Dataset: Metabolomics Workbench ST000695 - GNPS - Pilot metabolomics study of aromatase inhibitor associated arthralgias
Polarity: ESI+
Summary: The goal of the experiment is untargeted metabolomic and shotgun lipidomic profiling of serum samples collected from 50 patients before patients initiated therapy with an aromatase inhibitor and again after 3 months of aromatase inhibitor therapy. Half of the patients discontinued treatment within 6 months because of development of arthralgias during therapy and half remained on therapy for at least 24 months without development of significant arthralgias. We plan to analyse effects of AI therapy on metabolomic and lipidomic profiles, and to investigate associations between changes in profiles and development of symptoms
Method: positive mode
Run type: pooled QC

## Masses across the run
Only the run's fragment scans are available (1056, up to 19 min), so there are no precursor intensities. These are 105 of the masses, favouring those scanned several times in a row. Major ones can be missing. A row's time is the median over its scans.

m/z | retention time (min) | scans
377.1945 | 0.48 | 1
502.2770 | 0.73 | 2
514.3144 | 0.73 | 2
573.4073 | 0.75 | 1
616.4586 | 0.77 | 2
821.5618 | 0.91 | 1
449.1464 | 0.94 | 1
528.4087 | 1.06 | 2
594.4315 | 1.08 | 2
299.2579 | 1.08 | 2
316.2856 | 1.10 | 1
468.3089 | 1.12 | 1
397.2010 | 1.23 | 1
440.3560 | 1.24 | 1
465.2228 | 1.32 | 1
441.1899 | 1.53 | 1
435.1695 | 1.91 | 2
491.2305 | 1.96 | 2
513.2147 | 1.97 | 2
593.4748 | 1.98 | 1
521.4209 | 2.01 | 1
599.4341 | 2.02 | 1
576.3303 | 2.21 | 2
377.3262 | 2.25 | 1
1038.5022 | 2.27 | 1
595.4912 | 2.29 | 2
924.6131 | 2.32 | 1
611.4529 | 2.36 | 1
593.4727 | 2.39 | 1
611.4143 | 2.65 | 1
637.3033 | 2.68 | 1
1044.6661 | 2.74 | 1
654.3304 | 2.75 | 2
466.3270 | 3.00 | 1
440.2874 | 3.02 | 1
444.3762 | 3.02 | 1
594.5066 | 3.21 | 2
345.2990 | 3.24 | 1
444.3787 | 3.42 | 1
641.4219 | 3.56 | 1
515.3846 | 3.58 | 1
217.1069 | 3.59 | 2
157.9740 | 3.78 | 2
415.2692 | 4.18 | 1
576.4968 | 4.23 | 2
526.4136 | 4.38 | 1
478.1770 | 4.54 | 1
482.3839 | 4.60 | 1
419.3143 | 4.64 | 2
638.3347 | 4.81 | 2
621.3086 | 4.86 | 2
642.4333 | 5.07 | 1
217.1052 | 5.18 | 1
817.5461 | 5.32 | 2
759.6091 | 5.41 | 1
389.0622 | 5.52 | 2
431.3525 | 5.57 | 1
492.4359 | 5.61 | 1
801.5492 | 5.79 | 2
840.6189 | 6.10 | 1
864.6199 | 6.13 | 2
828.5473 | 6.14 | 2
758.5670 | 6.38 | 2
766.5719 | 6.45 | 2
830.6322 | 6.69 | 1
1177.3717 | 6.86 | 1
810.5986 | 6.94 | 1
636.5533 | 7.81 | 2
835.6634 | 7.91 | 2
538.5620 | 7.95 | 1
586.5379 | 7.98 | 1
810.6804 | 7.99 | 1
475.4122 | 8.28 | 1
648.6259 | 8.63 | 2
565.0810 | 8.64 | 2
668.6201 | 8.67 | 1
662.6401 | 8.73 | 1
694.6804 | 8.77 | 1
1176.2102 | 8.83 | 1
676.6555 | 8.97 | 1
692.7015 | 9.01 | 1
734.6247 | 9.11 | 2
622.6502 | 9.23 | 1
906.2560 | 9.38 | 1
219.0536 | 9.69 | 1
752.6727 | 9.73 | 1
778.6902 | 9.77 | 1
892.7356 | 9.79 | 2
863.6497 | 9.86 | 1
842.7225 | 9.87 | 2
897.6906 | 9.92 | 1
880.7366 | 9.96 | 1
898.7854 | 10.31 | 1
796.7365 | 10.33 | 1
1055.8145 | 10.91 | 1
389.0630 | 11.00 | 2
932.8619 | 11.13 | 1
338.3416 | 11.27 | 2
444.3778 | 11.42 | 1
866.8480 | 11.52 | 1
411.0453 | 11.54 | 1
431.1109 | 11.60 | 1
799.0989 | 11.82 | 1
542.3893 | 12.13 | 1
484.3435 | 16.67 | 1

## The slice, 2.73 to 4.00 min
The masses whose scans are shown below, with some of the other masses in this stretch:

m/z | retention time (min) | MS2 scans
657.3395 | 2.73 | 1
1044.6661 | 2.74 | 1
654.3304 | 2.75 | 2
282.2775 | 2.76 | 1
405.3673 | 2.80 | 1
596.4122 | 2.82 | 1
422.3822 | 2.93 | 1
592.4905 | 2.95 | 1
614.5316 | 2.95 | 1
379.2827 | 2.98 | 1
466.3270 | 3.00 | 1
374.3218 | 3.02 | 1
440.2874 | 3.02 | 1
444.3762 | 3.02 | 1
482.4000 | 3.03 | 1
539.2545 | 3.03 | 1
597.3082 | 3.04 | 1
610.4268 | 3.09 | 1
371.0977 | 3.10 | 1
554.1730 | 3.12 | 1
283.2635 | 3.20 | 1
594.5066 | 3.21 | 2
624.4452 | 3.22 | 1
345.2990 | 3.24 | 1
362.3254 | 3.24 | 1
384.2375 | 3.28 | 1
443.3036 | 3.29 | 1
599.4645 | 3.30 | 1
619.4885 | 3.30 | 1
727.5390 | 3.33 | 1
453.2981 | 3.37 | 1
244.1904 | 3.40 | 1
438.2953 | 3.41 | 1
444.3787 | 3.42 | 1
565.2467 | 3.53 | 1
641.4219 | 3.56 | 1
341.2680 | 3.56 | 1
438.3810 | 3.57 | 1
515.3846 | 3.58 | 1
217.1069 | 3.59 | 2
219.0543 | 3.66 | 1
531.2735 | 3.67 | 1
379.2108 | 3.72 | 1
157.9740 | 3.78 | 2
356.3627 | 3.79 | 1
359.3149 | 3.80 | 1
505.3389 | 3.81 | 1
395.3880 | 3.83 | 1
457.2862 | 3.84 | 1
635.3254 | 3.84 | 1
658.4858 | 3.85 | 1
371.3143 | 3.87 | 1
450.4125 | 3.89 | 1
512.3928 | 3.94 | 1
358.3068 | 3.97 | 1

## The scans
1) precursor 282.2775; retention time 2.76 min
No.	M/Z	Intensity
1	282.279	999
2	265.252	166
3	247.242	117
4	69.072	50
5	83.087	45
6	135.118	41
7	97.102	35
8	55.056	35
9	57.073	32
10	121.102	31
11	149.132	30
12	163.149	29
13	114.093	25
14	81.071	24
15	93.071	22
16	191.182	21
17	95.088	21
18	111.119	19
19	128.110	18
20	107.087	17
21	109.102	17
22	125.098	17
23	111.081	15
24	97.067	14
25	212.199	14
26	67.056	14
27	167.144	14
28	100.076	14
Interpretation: Ion formula C18H36NO+; adduct and structure open. Confidence 1.00.
Assigned peaks: 81.071: C6H9+ | 93.071: C7H9+ | 97.102: C7H13+ | 100.076: C5H10NO+ | 109.102: C8H13+ | 111.081: C7H11O+ | 121.102: C9H13+ | 149.132: C11H17+ | 167.144: C11H19O+ | 247.242: C18H31+ (H2O + NH3 lost) | 265.252: C18H33O+ (NH3 lost) | 282.279: C18H36NO+ precursor

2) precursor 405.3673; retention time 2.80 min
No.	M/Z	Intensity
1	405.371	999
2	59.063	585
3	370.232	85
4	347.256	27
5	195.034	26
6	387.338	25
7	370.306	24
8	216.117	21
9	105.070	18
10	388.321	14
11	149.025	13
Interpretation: Ion formula C22H49N2O4+; adduct and structure open. Another ion of the same compound would help confirm this.

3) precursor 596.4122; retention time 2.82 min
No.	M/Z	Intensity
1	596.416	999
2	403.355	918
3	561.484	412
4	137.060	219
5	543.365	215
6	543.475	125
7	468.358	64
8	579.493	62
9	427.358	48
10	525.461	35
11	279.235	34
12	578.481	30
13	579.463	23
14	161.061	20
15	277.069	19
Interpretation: Likely formula C33H54O8 ([M+NH4]+, ion C33H58NO8+). Confidence 0.98.
Assigned peaks: 137.060: C8H9O2+ | 403.355: C27H47O2+ | 427.358: C29H47O2+ | 543.365: C33H51O6+ (2 H2O + NH3 lost) | 596.416: C33H58NO8+ precursor

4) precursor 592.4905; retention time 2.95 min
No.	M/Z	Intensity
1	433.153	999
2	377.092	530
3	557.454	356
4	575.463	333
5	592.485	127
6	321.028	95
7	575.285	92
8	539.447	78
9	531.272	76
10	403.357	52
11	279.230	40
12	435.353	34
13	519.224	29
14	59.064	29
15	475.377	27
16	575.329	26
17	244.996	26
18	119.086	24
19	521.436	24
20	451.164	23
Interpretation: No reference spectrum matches. Formula: undetermined. Neutral losses: NH3 to 575.463, H2O + NH3 to 557.454.

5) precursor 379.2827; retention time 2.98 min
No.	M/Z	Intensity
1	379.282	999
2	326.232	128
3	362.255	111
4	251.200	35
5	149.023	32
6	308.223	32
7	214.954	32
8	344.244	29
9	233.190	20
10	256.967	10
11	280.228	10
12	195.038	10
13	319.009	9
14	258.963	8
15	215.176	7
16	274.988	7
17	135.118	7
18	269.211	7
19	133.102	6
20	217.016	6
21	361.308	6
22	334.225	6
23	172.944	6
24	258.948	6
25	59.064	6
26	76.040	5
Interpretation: Likely formula C18H35NO6 ([M+NH4]+, ion C18H39N2O6+). Confidence 0.91.
Candidates for C18H35NO6 [M+NH4]+, with the chance of each: O=C(O)CNC(=O)CCCCCCCC(O)C(O)CCCCCCO (in silico), p=0.17 | none of these, p=0.83
Assigned peaks: 76.040: C2H6NO2+ | 133.102: C10H13+ | 135.118: C10H15+ | 149.023: C8H5O3+ | 215.176: C11H23N2O2+ | 233.190: C16H25O+ | 251.200: C16H27O2+ | 269.211: C16H29O3+ | 280.228: C17H30NO2+ | 308.223: C18H30NO3+ | 326.232: C18H32NO4+ (2 H2O + NH3 lost) | 344.244: C18H34NO5+ (H2O + NH3 lost) | 362.255: C18H36NO6+ (NH3 lost) | 379.282: C18H39N2O6+ precursor

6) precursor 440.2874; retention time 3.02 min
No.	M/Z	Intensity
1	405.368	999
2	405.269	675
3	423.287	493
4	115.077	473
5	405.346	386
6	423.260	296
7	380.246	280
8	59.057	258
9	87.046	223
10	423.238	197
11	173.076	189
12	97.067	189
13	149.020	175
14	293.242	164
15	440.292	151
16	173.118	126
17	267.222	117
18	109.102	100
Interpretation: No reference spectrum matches. Formula: undetermined. Neutral losses: NH3 to 423.260. Low-mass fragments fit 109.102 C8H13+.

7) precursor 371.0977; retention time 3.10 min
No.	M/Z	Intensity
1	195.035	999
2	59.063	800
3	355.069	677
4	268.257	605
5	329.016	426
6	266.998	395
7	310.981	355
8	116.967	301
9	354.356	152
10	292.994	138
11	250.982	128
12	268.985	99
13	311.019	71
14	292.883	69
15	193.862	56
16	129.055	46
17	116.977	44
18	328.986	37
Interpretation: Likely siloxane background ion. Confidence 0.95.

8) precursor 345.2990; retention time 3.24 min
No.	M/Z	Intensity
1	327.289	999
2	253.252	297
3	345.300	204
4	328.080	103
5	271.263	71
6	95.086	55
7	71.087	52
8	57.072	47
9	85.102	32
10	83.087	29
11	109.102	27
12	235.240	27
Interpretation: Ion formula C20H41O4+; adduct and structure open. Confidence 1.00.
Assigned peaks: 95.086: C7H11+ | 253.252: C17H33O+ (C3H8O3 lost) | 271.263: C17H35O2+ (C3H6O2 lost) | 327.289: C20H39O3+ (H2O lost) | 345.300: C20H41O4+ precursor

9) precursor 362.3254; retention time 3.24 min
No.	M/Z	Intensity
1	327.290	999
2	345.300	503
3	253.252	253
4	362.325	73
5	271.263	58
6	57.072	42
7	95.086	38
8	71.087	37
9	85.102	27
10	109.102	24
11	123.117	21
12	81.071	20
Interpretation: Likely the lipid MG 17:0 (C20H40O4, [M+NH4]+). Confidence 0.83.
Assigned peaks: 253.252: C17H33O+ | 271.263: C17H35O2+ (C3H9NO2 lost) | 327.290: C20H39O3+ (H2O + NH3 lost) | 345.300: C20H41O4+ (NH3 lost) | 362.325: C20H44NO4+ precursor

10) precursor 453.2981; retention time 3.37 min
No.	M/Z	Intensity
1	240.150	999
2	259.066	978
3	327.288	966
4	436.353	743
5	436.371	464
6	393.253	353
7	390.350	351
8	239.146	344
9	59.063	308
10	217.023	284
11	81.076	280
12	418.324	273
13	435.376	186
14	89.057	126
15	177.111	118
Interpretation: Ion formula probably C22H46O7P+. A better scan would help confirm this.

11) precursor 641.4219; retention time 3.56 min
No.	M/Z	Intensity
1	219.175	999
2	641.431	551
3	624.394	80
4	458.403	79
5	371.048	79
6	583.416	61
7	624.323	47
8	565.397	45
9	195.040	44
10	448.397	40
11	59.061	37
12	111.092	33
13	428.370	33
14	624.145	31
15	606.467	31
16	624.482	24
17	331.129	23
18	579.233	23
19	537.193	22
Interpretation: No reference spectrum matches. Formula candidates: C30H61N2O12+, score 0.22.

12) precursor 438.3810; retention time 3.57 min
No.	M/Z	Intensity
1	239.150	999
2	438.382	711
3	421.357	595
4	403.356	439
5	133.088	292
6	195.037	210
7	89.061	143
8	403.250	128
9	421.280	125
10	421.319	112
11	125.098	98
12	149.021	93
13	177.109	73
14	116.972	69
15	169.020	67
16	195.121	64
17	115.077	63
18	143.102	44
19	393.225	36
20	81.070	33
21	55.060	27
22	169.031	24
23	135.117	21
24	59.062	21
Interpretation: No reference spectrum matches. Formula: undetermined. Neutral losses: NH3 to 421.357. Low-mass fragments fit 115.077 C6H11O2+.

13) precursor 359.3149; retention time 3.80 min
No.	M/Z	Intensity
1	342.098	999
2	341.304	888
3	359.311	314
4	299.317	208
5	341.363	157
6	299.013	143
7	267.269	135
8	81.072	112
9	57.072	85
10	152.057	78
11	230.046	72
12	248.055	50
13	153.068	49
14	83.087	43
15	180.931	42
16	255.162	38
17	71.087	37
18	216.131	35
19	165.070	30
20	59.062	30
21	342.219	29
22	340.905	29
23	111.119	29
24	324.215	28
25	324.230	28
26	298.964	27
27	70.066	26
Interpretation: Ion formula probably C21H43O4+.

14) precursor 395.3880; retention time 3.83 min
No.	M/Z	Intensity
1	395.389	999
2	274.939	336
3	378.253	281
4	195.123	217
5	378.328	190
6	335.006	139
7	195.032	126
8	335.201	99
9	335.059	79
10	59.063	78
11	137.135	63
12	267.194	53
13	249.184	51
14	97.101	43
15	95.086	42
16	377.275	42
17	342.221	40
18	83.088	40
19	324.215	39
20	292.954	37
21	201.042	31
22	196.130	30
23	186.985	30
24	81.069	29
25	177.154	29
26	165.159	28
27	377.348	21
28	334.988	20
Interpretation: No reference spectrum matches. Formula: undetermined. Low-mass fragments fit 97.101 C7H13+, 95.086 C7H11+.

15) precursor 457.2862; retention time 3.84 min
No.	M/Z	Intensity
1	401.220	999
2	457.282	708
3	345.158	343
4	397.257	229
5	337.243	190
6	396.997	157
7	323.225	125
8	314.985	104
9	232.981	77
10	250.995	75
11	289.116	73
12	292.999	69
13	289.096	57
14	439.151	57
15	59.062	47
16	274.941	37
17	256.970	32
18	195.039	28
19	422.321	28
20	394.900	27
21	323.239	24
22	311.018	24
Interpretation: Ion formula probably C28H42O3P+. A better scan would help confirm this. Much of the strong signal is not assigned to this ion.

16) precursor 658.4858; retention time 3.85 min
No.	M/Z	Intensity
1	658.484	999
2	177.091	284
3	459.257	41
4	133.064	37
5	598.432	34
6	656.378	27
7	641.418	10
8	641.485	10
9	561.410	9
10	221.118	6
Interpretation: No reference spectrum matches. Formula candidates: C36H68NO9+, score 0.36.

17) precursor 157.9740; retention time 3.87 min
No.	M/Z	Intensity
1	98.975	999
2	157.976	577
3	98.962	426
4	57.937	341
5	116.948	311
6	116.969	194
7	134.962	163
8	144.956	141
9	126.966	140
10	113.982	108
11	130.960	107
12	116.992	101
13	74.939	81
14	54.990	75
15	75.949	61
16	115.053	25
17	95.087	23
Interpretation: Likely inorganic or metal-containing ion. Confidence 0.80.

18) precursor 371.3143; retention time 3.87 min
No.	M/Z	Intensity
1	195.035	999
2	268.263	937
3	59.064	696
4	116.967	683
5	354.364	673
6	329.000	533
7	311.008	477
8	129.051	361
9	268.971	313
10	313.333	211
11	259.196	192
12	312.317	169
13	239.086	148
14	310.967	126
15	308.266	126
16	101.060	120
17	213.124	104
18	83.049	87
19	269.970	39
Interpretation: Ion formula probably C22H43O4+. This spectrum alone may not be enough to confirm it. Much of the strong signal is not assigned to this ion.

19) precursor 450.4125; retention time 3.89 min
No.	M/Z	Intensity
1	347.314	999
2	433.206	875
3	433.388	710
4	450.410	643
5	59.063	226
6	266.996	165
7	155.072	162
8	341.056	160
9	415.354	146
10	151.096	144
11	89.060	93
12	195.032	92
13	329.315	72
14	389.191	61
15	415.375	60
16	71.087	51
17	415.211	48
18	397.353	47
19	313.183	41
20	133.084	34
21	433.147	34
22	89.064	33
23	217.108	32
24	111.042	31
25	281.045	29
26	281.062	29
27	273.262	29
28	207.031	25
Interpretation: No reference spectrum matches. Formula: undetermined. Neutral losses: NH3 to 433.388. Low-mass fragments fit 89.060 C4H9O2+.

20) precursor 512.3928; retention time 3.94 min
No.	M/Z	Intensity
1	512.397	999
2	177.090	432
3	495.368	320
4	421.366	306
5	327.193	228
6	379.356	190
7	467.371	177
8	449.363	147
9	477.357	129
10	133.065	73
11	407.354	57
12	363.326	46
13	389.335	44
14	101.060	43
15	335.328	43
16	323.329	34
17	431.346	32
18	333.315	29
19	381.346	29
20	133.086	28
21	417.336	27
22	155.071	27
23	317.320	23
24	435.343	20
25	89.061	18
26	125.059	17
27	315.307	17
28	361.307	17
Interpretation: Likely formula C29H50O6 ([M+NH4]+, ion C29H54NO6+). Confidence 0.85.
Assigned peaks: 101.060: C5H9O2+ | 125.059: C7H9O2+ | 133.065: C9H9O+ | 155.071: C8H11O3+ | 177.090: C11H13O2+ | 317.320: C23H41+ | 323.329: C22H43O+ | 333.315: C23H41O+ | 335.328: C23H43O+ | 363.326: C24H43O2+ | 379.356: C25H47O2+ | 407.354: C26H47O3+ | 417.336: C27H45O3+ | 421.366: C27H49O3+ (C2H5NO3 lost) | 435.343: C27H47O4+ (C2H7NO2 lost) | 449.363: C28H49O4+ (CH5NO2 lost) | 467.371: C28H51O5+ (CH3NO lost) | 477.357: C29H49O5+ (H2O + NH3 lost) | 495.368: C29H51O6+ (NH3 lost) | 512.397: C29H54NO6+ precursor

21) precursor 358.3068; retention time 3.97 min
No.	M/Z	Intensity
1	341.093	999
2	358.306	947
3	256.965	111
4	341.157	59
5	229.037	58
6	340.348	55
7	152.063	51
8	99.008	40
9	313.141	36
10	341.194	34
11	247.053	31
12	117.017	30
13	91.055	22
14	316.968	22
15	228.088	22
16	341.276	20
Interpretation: Ion formula C22H41NNaO+; adduct and structure open. Another ion of the same compound would help confirm this.

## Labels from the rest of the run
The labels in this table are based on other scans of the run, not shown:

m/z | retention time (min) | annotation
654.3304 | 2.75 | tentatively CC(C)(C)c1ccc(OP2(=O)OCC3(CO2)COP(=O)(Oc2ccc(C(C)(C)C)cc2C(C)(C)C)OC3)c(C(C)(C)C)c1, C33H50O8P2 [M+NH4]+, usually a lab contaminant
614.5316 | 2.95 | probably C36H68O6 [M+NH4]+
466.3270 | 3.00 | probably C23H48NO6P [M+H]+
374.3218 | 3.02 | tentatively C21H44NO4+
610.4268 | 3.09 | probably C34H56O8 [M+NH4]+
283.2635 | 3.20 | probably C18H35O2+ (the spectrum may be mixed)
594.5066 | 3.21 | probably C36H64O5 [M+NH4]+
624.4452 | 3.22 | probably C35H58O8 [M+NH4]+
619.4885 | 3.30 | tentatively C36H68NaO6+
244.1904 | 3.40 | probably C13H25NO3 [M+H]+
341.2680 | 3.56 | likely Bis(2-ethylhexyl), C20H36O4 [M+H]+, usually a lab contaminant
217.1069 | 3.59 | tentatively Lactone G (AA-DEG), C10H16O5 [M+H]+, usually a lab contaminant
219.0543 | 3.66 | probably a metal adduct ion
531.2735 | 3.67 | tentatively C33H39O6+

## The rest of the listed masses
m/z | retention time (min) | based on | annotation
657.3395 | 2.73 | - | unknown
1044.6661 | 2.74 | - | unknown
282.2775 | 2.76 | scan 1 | C18H36NO+
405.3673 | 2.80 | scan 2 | probably C22H49N2O4+
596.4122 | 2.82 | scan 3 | probably C33H54O8 [M+NH4]+
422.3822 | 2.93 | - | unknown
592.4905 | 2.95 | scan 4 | unknown
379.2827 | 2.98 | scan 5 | probably C18H35NO6 [M+NH4]+
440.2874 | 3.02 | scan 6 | unknown
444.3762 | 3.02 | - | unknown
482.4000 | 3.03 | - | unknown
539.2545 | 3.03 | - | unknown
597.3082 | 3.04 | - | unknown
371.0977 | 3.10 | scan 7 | probably a siloxane background ion
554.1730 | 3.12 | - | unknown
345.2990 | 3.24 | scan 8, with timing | probably [M+H]+ of the molecule that gives 362.3254 (likely MG 17:0)
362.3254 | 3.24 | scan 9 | likely MG 17:0, C20H40O4 [M+NH4]+
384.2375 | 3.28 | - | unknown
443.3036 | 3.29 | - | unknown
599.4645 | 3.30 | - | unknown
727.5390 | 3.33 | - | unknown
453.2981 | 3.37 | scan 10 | tentatively C22H46O7P+
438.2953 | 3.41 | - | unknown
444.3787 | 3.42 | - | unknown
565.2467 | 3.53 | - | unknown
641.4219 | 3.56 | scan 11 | unknown
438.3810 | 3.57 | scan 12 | unknown
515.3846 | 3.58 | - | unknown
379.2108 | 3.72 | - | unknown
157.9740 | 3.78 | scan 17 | probably an inorganic or metal-containing ion
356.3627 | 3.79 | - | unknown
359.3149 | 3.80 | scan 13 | tentatively C21H43O4+
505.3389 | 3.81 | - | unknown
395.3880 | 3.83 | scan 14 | unknown
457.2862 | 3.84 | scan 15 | tentatively C28H42O3P+ (the spectrum may be mixed)
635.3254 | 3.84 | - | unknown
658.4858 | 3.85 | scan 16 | unknown
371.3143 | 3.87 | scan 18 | tentatively C22H43O4+ (the spectrum may be mixed)
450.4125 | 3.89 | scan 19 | unknown
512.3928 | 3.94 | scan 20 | probably C29H50O6 [M+NH4]+
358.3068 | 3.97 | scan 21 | probably C22H41NNaO+

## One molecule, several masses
- At 3.24 min, 2 masses probably come from one molecule, likely MG 17:0 (C20H40O4): 362.3254 [M+NH4]+ and 345.2990 [M+H]+.